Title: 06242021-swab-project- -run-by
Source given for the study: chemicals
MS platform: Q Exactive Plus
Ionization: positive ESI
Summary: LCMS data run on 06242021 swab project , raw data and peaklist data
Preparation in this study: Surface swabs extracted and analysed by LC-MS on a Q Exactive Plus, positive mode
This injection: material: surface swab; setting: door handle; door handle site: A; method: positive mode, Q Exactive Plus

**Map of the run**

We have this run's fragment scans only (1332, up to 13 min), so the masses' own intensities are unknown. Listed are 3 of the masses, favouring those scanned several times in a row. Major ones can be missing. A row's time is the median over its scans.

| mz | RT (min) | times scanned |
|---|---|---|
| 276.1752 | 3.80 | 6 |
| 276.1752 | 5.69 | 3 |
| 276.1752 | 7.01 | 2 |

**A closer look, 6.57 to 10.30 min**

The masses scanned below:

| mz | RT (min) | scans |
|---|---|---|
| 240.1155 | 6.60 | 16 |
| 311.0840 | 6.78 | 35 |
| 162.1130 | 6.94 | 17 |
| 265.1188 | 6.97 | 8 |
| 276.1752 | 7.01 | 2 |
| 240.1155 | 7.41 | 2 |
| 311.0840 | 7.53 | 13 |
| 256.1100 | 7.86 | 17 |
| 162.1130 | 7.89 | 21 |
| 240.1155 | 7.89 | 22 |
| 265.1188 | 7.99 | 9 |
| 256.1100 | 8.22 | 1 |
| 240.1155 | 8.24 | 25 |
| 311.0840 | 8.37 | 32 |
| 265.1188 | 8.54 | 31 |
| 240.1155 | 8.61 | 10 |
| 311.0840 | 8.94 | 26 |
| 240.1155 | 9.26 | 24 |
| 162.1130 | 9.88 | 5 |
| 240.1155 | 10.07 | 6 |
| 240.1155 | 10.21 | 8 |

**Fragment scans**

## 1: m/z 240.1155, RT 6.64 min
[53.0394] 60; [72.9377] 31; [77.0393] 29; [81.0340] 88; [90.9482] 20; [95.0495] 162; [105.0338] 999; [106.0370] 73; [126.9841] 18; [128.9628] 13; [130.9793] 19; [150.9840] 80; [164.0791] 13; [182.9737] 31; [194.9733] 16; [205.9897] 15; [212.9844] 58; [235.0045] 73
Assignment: Best ion formula, uncertain: C13H19ClNO+. (p = 0.79)

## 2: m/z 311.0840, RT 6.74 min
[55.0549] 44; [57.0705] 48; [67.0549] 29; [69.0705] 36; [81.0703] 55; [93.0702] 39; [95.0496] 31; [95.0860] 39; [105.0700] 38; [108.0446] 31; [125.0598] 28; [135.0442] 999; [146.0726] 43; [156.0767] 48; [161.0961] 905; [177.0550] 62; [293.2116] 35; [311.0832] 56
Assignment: Small ions: 81.0703 C6H9+. Formula candidates: C18H16O3P+, score 0.08.

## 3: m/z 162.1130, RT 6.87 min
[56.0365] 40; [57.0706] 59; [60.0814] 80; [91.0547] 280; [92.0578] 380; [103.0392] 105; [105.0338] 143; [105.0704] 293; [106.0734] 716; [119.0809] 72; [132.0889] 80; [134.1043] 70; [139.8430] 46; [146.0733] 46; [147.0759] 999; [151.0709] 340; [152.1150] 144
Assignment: Precursor loses C3H9N to 103.0392. Assigned ions: 103.0392 C4H7O3+, 91.0547 C7H7+. Best ion formula, uncertain: C7H16NO3+.

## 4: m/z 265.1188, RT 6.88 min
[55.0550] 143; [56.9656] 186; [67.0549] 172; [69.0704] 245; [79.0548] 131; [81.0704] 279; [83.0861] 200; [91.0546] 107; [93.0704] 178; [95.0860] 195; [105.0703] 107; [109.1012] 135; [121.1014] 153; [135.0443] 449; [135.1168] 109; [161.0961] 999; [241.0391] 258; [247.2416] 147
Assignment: Best ion formula, uncertain: C13H17N2O4+. (p = 0.72)

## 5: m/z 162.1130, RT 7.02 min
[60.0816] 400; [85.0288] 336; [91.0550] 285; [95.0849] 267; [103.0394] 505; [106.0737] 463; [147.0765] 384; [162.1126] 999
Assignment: Composition C7H16NO3+; not identified further. (p = 0.99)

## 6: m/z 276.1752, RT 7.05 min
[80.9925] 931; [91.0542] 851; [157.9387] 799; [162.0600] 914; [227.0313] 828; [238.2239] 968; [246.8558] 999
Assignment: Composition C20H22N+; not identified further. A better scan would help confirm this.

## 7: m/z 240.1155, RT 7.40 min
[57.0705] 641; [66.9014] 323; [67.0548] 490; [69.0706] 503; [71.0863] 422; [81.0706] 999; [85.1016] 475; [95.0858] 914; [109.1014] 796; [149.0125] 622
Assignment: Best ion formula, uncertain: C13H19ClNO+. A better scan would help confirm this. (p = 0.88)

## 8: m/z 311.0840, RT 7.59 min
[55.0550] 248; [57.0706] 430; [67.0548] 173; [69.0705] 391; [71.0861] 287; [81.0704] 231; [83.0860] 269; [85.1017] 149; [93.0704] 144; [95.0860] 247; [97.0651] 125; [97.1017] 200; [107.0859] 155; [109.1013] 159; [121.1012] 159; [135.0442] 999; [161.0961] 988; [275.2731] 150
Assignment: Small ions: 109.1013 C8H13+, 107.0859 C8H11+, 97.1017 C7H13+, 95.0860 C7H11+, 83.0860 C6H11+.

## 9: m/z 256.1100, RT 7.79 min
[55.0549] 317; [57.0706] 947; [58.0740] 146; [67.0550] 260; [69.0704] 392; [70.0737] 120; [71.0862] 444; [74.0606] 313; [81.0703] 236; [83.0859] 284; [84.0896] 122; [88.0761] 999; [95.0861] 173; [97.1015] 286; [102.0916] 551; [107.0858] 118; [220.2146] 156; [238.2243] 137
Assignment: Best ion formula, uncertain: C13H19ClNO2+. The call may need more than this one scan. (p = 0.68)

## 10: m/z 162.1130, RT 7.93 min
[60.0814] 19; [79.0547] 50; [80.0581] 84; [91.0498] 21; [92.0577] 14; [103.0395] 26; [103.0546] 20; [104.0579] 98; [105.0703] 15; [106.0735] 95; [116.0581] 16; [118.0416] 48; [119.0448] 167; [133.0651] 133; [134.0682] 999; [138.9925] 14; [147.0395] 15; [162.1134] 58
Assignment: Best ion formula, uncertain: C7H16NO3+. The call may need more than this one scan. Much of the strong signal is not assigned to this ion.

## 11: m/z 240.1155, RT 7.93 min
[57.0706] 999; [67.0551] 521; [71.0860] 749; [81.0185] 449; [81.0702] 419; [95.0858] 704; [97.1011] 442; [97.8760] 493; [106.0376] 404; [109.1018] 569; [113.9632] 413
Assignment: Best ion formula, uncertain: C13H19ClNO+. A better scan would help confirm this. (p = 0.77)

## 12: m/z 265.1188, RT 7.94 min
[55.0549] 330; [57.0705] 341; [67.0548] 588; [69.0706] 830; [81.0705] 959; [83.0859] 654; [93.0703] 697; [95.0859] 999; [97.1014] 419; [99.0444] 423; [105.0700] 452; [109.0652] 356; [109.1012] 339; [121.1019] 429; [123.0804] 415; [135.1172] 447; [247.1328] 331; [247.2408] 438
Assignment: Composition C13H17N2O4+; not identified further. A better scan would help confirm this. (p = 0.93)

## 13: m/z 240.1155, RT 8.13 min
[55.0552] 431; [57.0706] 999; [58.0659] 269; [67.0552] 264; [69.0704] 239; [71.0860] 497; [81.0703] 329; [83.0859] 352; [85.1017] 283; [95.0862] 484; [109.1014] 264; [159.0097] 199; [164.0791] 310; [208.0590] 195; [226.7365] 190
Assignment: C13H19ClNO+; most likely C13H18ClNO as [M+H]+. No structure assigned. A better scan would help confirm this. (p = 0.77).
Structure candidates for C13H18ClNO [M+H]+, most likely first: Pentanochlor, CCCC(C)C(=O)Nc1ccc(C)c(Cl)c1, p=21%; not listed, p=79%

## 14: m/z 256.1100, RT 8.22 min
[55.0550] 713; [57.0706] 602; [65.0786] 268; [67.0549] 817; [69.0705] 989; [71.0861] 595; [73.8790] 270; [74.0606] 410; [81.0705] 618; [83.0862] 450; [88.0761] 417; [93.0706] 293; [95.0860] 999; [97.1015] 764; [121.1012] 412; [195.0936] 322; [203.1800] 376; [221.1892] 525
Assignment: Best ion formula, uncertain: C13H19ClNO2+. The call may need more than this one scan. (p = 0.53)

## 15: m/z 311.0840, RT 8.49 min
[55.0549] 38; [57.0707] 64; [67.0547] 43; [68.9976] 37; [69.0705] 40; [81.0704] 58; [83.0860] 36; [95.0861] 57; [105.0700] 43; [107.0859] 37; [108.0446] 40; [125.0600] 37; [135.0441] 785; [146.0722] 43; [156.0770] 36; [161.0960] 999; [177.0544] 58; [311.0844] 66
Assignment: Small ions: 95.0861 C7H11+, 81.0704 C6H9+. Formula candidates: C18H16O3P+, score 0.64; C19H16ClO2+, score 0.29.

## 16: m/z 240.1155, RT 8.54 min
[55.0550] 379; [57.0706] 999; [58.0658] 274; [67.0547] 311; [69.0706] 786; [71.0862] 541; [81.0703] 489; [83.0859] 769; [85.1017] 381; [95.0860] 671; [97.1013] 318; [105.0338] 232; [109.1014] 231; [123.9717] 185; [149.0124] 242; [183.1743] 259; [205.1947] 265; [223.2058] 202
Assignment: Best ion formula, uncertain: C13H19ClNO+. (p = 0.53)

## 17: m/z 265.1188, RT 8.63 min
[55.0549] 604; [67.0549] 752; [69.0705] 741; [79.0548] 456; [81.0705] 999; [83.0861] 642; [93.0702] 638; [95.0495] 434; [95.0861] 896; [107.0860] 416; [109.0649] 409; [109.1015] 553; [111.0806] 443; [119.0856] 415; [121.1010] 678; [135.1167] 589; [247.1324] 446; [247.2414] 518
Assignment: Composition C13H17N2O4+; not identified further. A better scan would help confirm this. (p = 0.93)

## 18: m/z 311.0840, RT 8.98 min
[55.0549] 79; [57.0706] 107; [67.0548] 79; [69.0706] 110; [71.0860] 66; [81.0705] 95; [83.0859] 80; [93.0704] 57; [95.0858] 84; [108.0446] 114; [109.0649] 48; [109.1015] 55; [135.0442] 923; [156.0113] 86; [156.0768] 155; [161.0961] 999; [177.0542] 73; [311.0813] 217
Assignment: Small ions: 95.0858 C7H11+, 93.0704 C7H9+, 83.0859 C6H11+, 71.0860 C5H11+. Formula candidates: C18H16O3P+, score 0.59; C19H16ClO2+, score 0.24.

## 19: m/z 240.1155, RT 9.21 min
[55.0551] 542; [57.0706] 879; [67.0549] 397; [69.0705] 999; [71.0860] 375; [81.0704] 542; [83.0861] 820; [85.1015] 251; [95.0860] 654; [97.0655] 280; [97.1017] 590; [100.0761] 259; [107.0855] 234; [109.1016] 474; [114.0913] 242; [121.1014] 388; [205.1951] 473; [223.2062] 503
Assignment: Best ion formula, uncertain: C13H19ClNO+. (p = 0.53)

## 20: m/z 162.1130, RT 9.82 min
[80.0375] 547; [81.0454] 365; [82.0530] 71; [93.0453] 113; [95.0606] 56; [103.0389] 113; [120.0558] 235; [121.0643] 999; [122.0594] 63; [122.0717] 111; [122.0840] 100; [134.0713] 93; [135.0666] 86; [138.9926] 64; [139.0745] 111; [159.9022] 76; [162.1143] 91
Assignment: Precursor loses C3H9N to 103.0389. Small ions: 103.0389 C4H7O3+.

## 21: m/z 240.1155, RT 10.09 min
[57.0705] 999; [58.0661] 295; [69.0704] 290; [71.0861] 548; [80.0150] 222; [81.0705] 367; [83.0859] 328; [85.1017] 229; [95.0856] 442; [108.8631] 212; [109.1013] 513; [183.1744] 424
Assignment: Best ion formula, uncertain: C13H19ClNO+. (p = 0.80)

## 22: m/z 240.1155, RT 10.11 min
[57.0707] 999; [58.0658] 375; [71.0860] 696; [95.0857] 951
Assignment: Fragments: 95.0857 C7H11+, 57.0707 C4H9+. C13H19ClNO+; most likely C13H18ClNO as [M+H]+. No structure assigned. (p = 0.87).
Structure candidates for C13H18ClNO [M+H]+, most likely first: Pentanochlor, CCCC(C)C(=O)Nc1ccc(C)c(Cl)c1, p=18%; not listed, p=82%

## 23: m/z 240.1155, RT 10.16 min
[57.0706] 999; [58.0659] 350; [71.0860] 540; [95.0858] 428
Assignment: Fragment formulas: 71.0860 C5H11+, 57.0706 C4H9+. Best ion formula, uncertain: C13H19ClNO+. (p = 0.62)

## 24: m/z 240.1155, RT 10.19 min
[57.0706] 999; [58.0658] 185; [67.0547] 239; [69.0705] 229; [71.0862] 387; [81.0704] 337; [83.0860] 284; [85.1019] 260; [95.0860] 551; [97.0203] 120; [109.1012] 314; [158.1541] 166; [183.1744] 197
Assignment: Best ion formula, uncertain: C13H19ClNO+. (p = 0.80)

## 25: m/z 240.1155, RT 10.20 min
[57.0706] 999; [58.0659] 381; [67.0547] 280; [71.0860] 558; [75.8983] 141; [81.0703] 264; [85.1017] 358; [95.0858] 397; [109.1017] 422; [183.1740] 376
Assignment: Fragments: 109.1017 C8H13+, 95.0858 C7H11+, 71.0860 C5H11+, 57.0706 C4H9+. Best ion formula, uncertain: C13H19ClNO+. (p = 0.80)

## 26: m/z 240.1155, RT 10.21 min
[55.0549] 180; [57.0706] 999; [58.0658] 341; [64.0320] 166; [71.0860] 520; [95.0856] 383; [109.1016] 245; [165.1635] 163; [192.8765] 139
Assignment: Best ion formula, uncertain: C13H19ClNO+. (p = 0.78)

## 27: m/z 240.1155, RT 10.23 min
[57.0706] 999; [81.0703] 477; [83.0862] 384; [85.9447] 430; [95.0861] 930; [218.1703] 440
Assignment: Best ion formula, uncertain: C13H19ClNO+. (p = 0.57)

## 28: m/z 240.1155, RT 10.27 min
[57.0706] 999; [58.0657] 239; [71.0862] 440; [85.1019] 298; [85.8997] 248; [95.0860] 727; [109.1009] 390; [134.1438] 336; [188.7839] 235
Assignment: Fragment formulas: 109.1009 C8H13+, 95.0860 C7H11+, 71.0862 C5H11+, 57.0706 C4H9+. Best ion formula, uncertain: C13H19ClNO+. (p = 0.78)

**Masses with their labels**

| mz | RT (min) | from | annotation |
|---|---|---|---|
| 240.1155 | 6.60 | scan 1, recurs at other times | tentatively C13H19ClNO+ (perhaps background, or a peak's tail) |
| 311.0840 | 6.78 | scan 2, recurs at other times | not assigned (perhaps background, or a peak's tail) |
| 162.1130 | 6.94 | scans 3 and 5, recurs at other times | tentatively C7H16NO3+ (perhaps background, or a peak's tail) |
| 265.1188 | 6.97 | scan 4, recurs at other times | tentatively C13H17N2O4+ (perhaps background, or a peak's tail) |
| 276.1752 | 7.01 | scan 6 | probably C20H22N+ |
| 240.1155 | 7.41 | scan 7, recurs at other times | tentatively C13H19ClNO+ (perhaps background, or a peak's tail) |
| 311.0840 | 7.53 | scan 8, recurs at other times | not assigned (perhaps background, or a peak's tail) |
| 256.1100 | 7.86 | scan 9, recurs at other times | tentatively C13H19ClNO2+ (perhaps background, or a peak's tail) |
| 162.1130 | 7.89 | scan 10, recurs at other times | tentatively C7H16NO3+ (the spectrum may be mixed) (perhaps background, or a peak's tail) |
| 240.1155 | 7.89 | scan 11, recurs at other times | tentatively C13H19ClNO+ (perhaps background, or a peak's tail) |
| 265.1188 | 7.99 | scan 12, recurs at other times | probably C13H17N2O4+ (perhaps background, or a peak's tail) |
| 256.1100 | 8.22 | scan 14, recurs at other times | tentatively C13H19ClNO2+ (perhaps background, or a peak's tail) |
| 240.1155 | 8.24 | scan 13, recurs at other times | probably C13H18ClNO [M+H]+ (perhaps background, or a peak's tail) |
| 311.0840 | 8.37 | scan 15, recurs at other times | not assigned (perhaps background, or a peak's tail) |
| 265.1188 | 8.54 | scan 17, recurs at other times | probably C13H17N2O4+ (perhaps background, or a peak's tail) |
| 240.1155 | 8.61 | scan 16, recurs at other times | tentatively C13H19ClNO+ (perhaps background, or a peak's tail) |
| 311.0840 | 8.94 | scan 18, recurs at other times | not assigned (perhaps background, or a peak's tail) |
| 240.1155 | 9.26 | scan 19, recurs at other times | tentatively C13H19ClNO+ (perhaps background, or a peak's tail) |
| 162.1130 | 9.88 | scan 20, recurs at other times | not assigned (perhaps background, or a peak's tail) |
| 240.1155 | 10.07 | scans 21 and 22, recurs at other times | probably C13H18ClNO [M+H]+ (perhaps background, or a peak's tail) |
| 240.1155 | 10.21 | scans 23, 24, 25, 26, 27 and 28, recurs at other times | tentatively C13H19ClNO+ (perhaps background, or a peak's tail) |